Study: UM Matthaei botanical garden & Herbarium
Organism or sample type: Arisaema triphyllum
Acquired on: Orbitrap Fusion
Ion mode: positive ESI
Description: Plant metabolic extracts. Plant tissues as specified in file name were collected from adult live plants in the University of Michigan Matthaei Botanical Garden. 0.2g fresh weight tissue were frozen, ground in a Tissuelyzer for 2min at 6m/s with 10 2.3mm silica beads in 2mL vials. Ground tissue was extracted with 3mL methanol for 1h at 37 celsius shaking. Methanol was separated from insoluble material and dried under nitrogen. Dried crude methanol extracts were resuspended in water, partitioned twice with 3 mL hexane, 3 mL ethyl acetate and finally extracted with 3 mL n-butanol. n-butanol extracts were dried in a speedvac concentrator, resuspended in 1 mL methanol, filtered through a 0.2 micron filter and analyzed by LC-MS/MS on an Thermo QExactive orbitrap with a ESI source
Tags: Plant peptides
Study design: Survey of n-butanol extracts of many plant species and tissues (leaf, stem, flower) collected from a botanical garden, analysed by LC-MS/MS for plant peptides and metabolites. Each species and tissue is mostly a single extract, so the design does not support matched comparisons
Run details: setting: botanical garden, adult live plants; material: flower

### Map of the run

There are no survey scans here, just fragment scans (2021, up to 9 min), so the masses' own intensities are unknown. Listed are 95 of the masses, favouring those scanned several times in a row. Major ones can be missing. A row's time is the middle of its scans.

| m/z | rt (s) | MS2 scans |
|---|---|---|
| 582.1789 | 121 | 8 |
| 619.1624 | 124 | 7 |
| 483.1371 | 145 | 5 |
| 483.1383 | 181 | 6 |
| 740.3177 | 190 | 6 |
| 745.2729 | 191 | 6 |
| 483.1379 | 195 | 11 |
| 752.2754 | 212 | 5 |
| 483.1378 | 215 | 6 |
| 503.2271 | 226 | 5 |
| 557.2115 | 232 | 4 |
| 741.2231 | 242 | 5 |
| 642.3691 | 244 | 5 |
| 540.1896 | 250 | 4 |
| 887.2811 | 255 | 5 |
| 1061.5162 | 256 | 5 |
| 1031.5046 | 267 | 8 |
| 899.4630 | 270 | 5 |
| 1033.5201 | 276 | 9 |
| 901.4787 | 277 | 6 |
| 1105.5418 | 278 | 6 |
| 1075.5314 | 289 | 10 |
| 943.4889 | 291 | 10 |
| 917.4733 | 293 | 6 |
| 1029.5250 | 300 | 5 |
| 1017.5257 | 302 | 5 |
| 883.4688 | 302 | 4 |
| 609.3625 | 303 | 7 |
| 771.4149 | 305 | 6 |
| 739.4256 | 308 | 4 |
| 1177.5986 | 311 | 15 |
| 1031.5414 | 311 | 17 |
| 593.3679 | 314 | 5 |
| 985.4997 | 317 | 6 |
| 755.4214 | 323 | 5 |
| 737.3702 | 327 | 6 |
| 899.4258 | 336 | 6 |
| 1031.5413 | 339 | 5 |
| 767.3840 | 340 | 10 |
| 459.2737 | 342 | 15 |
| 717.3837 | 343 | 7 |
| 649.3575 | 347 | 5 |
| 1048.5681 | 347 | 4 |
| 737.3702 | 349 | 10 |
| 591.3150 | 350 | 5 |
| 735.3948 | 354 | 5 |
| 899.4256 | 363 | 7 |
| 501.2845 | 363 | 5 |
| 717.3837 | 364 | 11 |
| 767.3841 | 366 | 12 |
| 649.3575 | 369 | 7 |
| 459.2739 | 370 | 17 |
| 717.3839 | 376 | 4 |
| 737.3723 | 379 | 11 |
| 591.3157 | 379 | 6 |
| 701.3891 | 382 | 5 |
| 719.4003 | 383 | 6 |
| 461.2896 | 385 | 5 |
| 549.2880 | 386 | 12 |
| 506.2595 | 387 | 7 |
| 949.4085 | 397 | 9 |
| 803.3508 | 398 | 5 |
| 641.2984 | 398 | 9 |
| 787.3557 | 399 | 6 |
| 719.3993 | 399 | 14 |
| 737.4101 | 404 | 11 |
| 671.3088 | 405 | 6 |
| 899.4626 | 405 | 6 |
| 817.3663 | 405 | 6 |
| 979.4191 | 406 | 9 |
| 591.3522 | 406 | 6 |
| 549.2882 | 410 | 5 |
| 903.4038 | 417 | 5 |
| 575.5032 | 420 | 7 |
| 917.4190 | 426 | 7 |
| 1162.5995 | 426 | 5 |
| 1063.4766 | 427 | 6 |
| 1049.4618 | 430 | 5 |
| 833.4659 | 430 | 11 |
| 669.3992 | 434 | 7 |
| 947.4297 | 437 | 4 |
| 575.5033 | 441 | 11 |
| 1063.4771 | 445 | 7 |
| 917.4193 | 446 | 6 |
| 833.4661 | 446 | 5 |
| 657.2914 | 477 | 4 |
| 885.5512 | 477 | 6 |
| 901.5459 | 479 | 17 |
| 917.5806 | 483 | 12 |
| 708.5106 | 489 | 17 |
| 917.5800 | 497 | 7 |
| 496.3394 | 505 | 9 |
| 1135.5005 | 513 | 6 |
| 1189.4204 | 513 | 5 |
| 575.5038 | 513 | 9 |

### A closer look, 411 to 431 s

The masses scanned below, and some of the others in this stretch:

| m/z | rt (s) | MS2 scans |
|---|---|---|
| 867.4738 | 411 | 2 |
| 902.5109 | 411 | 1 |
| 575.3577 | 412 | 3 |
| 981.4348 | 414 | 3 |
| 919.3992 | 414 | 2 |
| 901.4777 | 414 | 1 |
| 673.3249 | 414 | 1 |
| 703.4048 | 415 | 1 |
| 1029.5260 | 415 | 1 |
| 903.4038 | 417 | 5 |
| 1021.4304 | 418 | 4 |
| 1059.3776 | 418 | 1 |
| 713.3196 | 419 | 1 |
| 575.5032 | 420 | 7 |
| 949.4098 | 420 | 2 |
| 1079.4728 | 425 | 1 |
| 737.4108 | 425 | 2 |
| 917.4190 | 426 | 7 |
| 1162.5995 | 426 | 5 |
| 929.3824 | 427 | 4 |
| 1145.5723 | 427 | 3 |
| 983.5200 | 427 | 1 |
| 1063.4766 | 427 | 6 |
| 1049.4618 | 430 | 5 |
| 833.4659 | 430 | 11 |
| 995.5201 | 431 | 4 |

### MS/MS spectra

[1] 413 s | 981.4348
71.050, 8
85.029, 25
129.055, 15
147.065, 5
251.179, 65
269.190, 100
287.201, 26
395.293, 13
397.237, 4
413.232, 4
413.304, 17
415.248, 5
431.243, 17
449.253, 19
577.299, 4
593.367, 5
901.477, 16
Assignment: Precursor loses SO3 to 901.477. Small ions: 147.065 C6H11O4+, 85.029 C4H5O2+.

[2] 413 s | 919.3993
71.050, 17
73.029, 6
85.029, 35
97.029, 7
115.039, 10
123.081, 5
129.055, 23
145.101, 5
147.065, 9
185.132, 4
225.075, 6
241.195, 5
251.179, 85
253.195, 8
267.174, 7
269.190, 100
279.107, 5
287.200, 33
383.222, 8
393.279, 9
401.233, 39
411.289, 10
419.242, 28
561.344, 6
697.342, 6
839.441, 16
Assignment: Small ions: 147.065 C6H11O4+, 145.101 C11H13+, 115.039 C5H7O3+, 97.029 C5H5O2+.

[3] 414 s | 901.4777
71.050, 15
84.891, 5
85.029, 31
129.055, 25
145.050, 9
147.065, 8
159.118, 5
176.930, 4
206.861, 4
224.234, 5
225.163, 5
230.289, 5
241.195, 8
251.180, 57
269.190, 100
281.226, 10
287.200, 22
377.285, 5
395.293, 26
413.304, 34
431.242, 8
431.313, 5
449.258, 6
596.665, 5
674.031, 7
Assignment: Ion C45H73O18+, likely [M+H]+ of C45H72O18; structure open. Class: Steroids and steroid derivatives.
Assigned peaks:
431.242: C25H35O6+
413.304: C27H41O3+
377.285: C27H37O+
281.226: C21H29+
241.195: C18H25+
147.065: C6H11O4+
85.029: C4H5O2+
71.050: C4H7O+
Candidates for C45H72O18 [M+H]+, with the chance of each:
CC(CCC1(O)OC2CC3C4=CC=C5CC(OC6OC(CO)C(O)C(O)C6OC6OC(C)C(O)C(O)C6O)CCC5(C)C4CCC3(C)C2C1C)COC1OC(CO)C(O)C(O)C1O 0.06
CC1CCC2(OC1)OC1CC3C4CC=C5CC(OC6OC(CO)C(O)C(OC7OC(CO)C(O)C(O)C7O)C6OC6OC(C)C(O)C(O)C6O)CC(O)C5(C)C4CCC3(C)C1C2C 0.06
something else 0.88

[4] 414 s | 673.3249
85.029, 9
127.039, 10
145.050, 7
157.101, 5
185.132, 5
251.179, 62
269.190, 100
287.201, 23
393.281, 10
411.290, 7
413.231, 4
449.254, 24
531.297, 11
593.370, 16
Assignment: Ion formula probably C33H53O12S+. Class: Steroids and steroid derivatives.
Assigned peaks:
593.370: C33H53O9+ (SO3 lost)
531.297: C30H43O8+
449.254: C25H37O7+
413.231: C25H33O5+
411.290: C27H39O3+
185.132: C14H17+
157.101: C12H13+
85.029: C4H5O2+

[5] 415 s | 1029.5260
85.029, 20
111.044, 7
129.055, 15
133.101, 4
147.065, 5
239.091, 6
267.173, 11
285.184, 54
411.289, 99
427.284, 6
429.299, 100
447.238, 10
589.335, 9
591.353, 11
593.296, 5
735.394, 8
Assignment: Composition C51H81O21+; not identified further. Class: Steroids and steroid derivatives.
Assigned peaks:
735.394: C39H59O13+
593.296: C31H45O11+
591.353: C33H51O9+
447.238: C25H35O7+
429.299: C27H41O4+
427.284: C27H39O4+
411.289: C27H39O3+
285.184: C19H25O2+
239.091: C12H15O5+
147.065: C6H11O4+
133.101: C10H13+
111.044: C6H7O2+
85.029: C4H5O2+

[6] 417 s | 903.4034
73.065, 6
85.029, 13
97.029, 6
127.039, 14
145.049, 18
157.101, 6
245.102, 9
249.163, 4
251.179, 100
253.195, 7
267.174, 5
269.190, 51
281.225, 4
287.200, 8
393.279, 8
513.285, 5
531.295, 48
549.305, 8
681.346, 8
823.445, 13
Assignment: Small ions: 157.101 C12H13+, 97.029 C5H5O2+.

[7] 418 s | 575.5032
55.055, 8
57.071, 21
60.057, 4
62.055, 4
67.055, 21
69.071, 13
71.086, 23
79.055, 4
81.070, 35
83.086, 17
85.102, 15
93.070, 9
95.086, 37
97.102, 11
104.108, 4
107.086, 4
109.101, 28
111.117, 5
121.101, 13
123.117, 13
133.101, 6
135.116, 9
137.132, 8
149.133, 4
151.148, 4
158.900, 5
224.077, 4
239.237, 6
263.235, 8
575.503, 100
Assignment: Ion C37H67O4+, likely [M+H-H2O]+ of C37H68O5; structure open. Class: Glycerolipids.
Assigned peaks:
575.503: C37H67O4+ precursor
239.237: C16H31O+
151.148: C11H19+
149.133: C11H17+
137.132: C10H17+
135.116: C10H15+
133.101: C10H13+
123.117: C9H15+
121.101: C9H13+
111.117: C8H15+
109.101: C8H13+
107.086: C8H11+
97.102: C7H13+
95.086: C7H11+
93.070: C7H9+
85.102: C6H13+
83.086: C6H11+
81.070: C6H9+
79.055: C6H7+
71.086: C5H11+
69.071: C5H9+
67.055: C5H7+
57.071: C4H9+
55.055: C4H7+

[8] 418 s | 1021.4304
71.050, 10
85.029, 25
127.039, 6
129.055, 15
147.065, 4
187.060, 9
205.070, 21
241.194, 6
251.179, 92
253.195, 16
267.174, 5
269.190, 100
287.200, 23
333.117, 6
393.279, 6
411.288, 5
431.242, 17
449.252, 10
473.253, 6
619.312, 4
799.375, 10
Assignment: Small ions: 85.029 C4H5O2+.

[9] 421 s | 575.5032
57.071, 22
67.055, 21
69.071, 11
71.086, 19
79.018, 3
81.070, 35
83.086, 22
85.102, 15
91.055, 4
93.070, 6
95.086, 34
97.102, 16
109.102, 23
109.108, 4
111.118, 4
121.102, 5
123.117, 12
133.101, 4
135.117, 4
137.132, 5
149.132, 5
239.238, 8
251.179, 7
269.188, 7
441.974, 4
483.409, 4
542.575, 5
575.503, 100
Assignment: Ion C37H67O4+, likely [M+H-H2O]+ of C37H68O5; structure open. Class: Glycerolipids.
Assigned peaks:
575.503: C37H67O4+ precursor
149.132: C11H17+
137.132: C10H17+
135.117: C10H15+
133.101: C10H13+
123.117: C9H15+
121.102: C9H13+
111.118: C8H15+
109.102: C8H13+
97.102: C7H13+
95.086: C7H11+
93.070: C7H9+
91.055: C7H7+
85.102: C6H13+
83.086: C6H11+
81.070: C6H9+
79.018: C5H3O+
71.086: C5H11+
69.071: C5H9+
67.055: C5H7+
57.071: C4H9+

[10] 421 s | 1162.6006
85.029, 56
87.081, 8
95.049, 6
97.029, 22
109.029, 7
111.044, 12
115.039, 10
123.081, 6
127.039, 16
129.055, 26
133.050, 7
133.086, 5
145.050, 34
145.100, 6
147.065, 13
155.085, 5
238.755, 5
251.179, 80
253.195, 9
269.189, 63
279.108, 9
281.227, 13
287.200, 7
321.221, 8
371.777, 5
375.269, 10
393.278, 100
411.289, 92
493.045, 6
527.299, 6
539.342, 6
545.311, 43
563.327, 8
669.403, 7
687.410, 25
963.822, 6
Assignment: Composition C56H92NO24+; not identified further. Class: Steroids and steroid derivatives.
Assigned peaks:
687.410: C39H59O10+
493.045: C17H17O17+
411.289: C27H39O3+
393.278: C27H37O2+
375.269: C27H35O+
321.221: C23H29O+
281.227: C21H29+
279.108: C11H19O8+
253.195: C19H25+
155.085: C12H11+
147.065: C6H11O4+
145.100: C11H13+
133.086: C6H13O3+
133.050: C5H9O4+
123.081: C8H11O+
115.039: C5H7O3+
111.044: C6H7O2+
109.029: C6H5O2+
97.029: C5H5O2+
95.049: C6H7O+
87.081: C5H11O+
85.029: C4H5O2+

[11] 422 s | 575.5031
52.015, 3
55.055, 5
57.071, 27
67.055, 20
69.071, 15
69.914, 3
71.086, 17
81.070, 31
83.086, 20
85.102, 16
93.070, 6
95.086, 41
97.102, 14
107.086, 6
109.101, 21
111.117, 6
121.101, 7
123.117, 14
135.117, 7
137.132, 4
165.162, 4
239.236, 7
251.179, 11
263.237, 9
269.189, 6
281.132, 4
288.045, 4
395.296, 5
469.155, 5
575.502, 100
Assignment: Ion C37H67O4+, likely [M+H-H2O]+ of C37H68O5; structure open.
Assigned peaks:
575.502: C37H67O4+ precursor
263.237: C18H31O+
239.236: C16H31O+
137.132: C10H17+
135.117: C10H15+
123.117: C9H15+
121.101: C9H13+
111.117: C8H15+
109.101: C8H13+
107.086: C8H11+
97.102: C7H13+
95.086: C7H11+
93.070: C7H9+
85.102: C6H13+
83.086: C6H11+
81.070: C6H9+
71.086: C5H11+
69.071: C5H9+
67.055: C5H7+
57.071: C4H9+
55.055: C4H7+

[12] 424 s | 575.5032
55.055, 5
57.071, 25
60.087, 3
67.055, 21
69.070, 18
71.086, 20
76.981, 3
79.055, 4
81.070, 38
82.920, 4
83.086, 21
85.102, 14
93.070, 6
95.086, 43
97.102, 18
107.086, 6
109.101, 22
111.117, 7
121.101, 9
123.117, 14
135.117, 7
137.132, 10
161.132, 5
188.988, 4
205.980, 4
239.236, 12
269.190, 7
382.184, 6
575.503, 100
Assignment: Ion C37H67O4+, likely [M+H-H2O]+ of C37H68O5; structure open.
Assigned peaks:
575.503: C37H67O4+ precursor
239.236: C16H31O+
161.132: C12H17+
137.132: C10H17+
135.117: C10H15+
123.117: C9H15+
121.101: C9H13+
111.117: C8H15+
109.101: C8H13+
107.086: C8H11+
97.102: C7H13+
95.086: C7H11+
93.070: C7H9+
85.102: C6H13+
83.086: C6H11+
81.070: C6H9+
79.055: C6H7+
71.086: C5H11+
69.070: C5H9+
67.055: C5H7+
57.071: C4H9+
55.055: C4H7+

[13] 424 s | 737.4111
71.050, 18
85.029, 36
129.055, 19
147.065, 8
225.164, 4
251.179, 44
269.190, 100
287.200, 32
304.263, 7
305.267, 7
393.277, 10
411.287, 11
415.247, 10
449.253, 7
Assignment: Composition C39H61O13+; not identified further.
Assigned peaks:
449.253: C25H37O7+
415.247: C25H35O5+
225.164: C17H21+
147.065: C6H11O4+
85.029: C4H5O2+
71.050: C4H7O+

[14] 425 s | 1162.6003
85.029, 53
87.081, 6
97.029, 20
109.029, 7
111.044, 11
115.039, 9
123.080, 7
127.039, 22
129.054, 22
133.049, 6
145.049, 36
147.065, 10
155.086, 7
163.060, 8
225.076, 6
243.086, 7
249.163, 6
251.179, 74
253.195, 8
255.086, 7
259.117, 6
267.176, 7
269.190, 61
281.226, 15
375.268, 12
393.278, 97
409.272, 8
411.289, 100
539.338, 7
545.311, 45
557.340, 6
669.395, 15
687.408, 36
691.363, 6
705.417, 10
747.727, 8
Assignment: Composition C56H92NO24+; not identified further. Class: Steroids and steroid derivatives.
Assigned peaks:
411.289: C27H39O3+
393.278: C27H37O2+
375.268: C27H35O+
281.226: C21H29+
259.117: C12H19O6+
255.086: C12H15O6+
253.195: C19H25+
249.163: C19H21+
243.086: C11H15O6+
225.076: C11H13O5+
163.060: C6H11O5+
155.086: C12H11+
147.065: C6H11O4+
133.049: C5H9O4+
123.080: C8H11O+
115.039: C5H7O3+
111.044: C6H7O2+
109.029: C6H5O2+
97.029: C5H5O2+
87.081: C5H11O+
85.029: C4H5O2+

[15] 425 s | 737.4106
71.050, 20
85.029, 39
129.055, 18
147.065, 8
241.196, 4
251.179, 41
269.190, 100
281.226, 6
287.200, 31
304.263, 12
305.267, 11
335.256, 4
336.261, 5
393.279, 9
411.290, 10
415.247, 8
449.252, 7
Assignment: Composition C39H61O13+; not identified further.
Assigned peaks:
449.252: C25H37O7+
415.247: C25H35O5+
411.290: C27H39O3+
393.279: C27H37O2+
281.226: C21H29+
241.196: C18H25+
147.065: C6H11O4+
85.029: C4H5O2+
71.050: C4H7O+

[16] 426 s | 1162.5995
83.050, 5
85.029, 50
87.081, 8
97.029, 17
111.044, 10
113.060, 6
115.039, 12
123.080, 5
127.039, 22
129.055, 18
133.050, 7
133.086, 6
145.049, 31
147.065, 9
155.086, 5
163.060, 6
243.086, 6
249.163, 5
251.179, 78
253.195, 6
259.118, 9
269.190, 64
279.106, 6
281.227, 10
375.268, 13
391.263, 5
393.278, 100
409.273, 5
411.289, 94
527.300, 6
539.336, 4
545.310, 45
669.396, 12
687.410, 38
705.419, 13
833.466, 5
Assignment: Composition C56H92NO24+; not identified further. Class: Steroids and steroid derivatives.
Assigned peaks:
833.466: C45H69O14+
705.419: C39H61O11+
687.410: C39H59O10+
411.289: C27H39O3+
409.273: C27H37O3+
393.278: C27H37O2+
391.263: C27H35O2+
375.268: C27H35O+
281.227: C21H29+
259.118: C12H19O6+
253.195: C19H25+
243.086: C11H15O6+
163.060: C6H11O5+
155.086: C12H11+
147.065: C6H11O4+
133.086: C6H13O3+
133.050: C5H9O4+
123.080: C8H11O+
115.039: C5H7O3+
113.060: C6H9O2+
111.044: C6H7O2+
97.029: C5H5O2+
87.081: C5H11O+
85.029: C4H5O2+
83.050: C5H7O+

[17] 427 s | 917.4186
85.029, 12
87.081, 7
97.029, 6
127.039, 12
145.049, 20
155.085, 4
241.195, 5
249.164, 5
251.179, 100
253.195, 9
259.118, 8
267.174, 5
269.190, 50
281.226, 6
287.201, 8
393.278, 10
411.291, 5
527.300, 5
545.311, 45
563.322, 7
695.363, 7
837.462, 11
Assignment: Precursor loses SO3 to 837.462. Small ions: 97.029 C5H5O2+, 87.081 C5H11O+, 85.029 C4H5O2+.

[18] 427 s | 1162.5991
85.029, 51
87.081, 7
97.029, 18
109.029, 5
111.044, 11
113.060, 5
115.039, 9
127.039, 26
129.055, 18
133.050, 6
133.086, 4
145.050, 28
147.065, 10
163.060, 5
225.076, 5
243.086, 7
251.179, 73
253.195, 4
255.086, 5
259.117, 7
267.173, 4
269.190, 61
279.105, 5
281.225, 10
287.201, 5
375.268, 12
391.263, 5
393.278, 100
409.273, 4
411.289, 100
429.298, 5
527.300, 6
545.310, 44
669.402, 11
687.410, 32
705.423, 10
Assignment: Composition C56H92NO24+; not identified further. Class: Steroids and steroid derivatives.
Assigned peaks:
705.423: C39H61O11+
687.410: C39H59O10+
669.402: C39H57O9+
411.289: C27H39O3+
409.273: C27H37O3+
393.278: C27H37O2+
391.263: C27H35O2+
375.268: C27H35O+
267.173: C19H23O+
259.117: C12H19O6+
255.086: C12H15O6+
253.195: C19H25+
243.086: C11H15O6+
225.076: C11H13O5+
163.060: C6H11O5+
147.065: C6H11O4+
133.086: C6H13O3+
133.050: C5H9O4+
115.039: C5H7O3+
113.060: C6H9O2+
111.044: C6H7O2+
109.029: C6H5O2+
97.029: C5H5O2+
87.081: C5H11O+
85.029: C4H5O2+

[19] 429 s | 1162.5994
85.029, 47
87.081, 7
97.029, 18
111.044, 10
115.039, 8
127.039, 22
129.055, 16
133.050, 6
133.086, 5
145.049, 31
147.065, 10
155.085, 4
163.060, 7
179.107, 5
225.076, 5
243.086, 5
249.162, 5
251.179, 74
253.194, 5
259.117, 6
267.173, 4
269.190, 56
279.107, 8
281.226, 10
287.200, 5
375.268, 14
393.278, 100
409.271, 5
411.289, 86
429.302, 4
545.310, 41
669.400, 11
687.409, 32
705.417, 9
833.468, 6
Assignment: Composition C56H92NO24+; not identified further. Class: Steroids and steroid derivatives.
Assigned peaks:
833.468: C45H69O14+
687.409: C39H59O10+
669.400: C39H57O9+
411.289: C27H39O3+
393.278: C27H37O2+
375.268: C27H35O+
281.226: C21H29+
279.107: C11H19O8+
259.117: C12H19O6+
243.086: C11H15O6+
225.076: C11H13O5+
179.107: C11H15O2+
163.060: C6H11O5+
155.085: C12H11+
147.065: C6H11O4+
133.086: C6H13O3+
133.050: C5H9O4+
115.039: C5H7O3+
111.044: C6H7O2+
97.029: C5H5O2+
87.081: C5H11O+
85.029: C4H5O2+

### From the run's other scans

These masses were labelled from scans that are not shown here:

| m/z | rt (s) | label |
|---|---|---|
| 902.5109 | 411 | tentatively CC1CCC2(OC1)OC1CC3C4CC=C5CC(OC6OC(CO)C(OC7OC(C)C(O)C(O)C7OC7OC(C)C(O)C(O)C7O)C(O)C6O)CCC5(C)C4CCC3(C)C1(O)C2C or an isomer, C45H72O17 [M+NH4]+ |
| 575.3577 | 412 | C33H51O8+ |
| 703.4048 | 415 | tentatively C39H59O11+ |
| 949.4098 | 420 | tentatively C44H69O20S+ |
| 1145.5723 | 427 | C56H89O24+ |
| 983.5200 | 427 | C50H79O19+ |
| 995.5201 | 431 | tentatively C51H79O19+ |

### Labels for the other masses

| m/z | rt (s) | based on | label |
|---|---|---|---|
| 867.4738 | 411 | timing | probably [M+H-H2O]+ of the molecule that gives 902.5109 (C45H72O17) |
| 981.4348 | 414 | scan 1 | unlabelled |
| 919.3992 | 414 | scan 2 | unlabelled |
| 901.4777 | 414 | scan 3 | probably C45H72O18 [M+H]+ |
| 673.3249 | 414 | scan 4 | tentatively C33H53O12S+ |
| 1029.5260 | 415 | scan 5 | C51H81O21+ |
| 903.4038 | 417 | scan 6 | unlabelled |
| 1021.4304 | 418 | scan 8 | unlabelled |
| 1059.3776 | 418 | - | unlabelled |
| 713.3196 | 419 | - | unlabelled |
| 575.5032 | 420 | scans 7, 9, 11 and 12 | probably C37H68O5 [M+H-H2O]+ |
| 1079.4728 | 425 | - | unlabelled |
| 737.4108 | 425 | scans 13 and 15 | C39H61O13+ |
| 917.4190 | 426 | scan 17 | unlabelled |
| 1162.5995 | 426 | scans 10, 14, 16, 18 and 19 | C56H92NO24+ |
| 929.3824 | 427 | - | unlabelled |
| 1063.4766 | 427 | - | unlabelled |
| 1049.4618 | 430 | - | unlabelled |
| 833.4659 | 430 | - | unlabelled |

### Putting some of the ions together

- At 411 s, 2 masses probably come from one molecule, tentatively CC1CCC2(OC1)OC1CC3C4CC=C5CC(OC6OC(CO)C(OC7OC(C)C(O)C(O)C7OC7OC(C)C(O)C(O)C7O)C(O)C6O)CCC5(C)C4CCC3(C)C1(O)C2C or an isomer (C45H72O17): 902.5109 [M+NH4]+ and 867.4738 [M+H-H2O]+.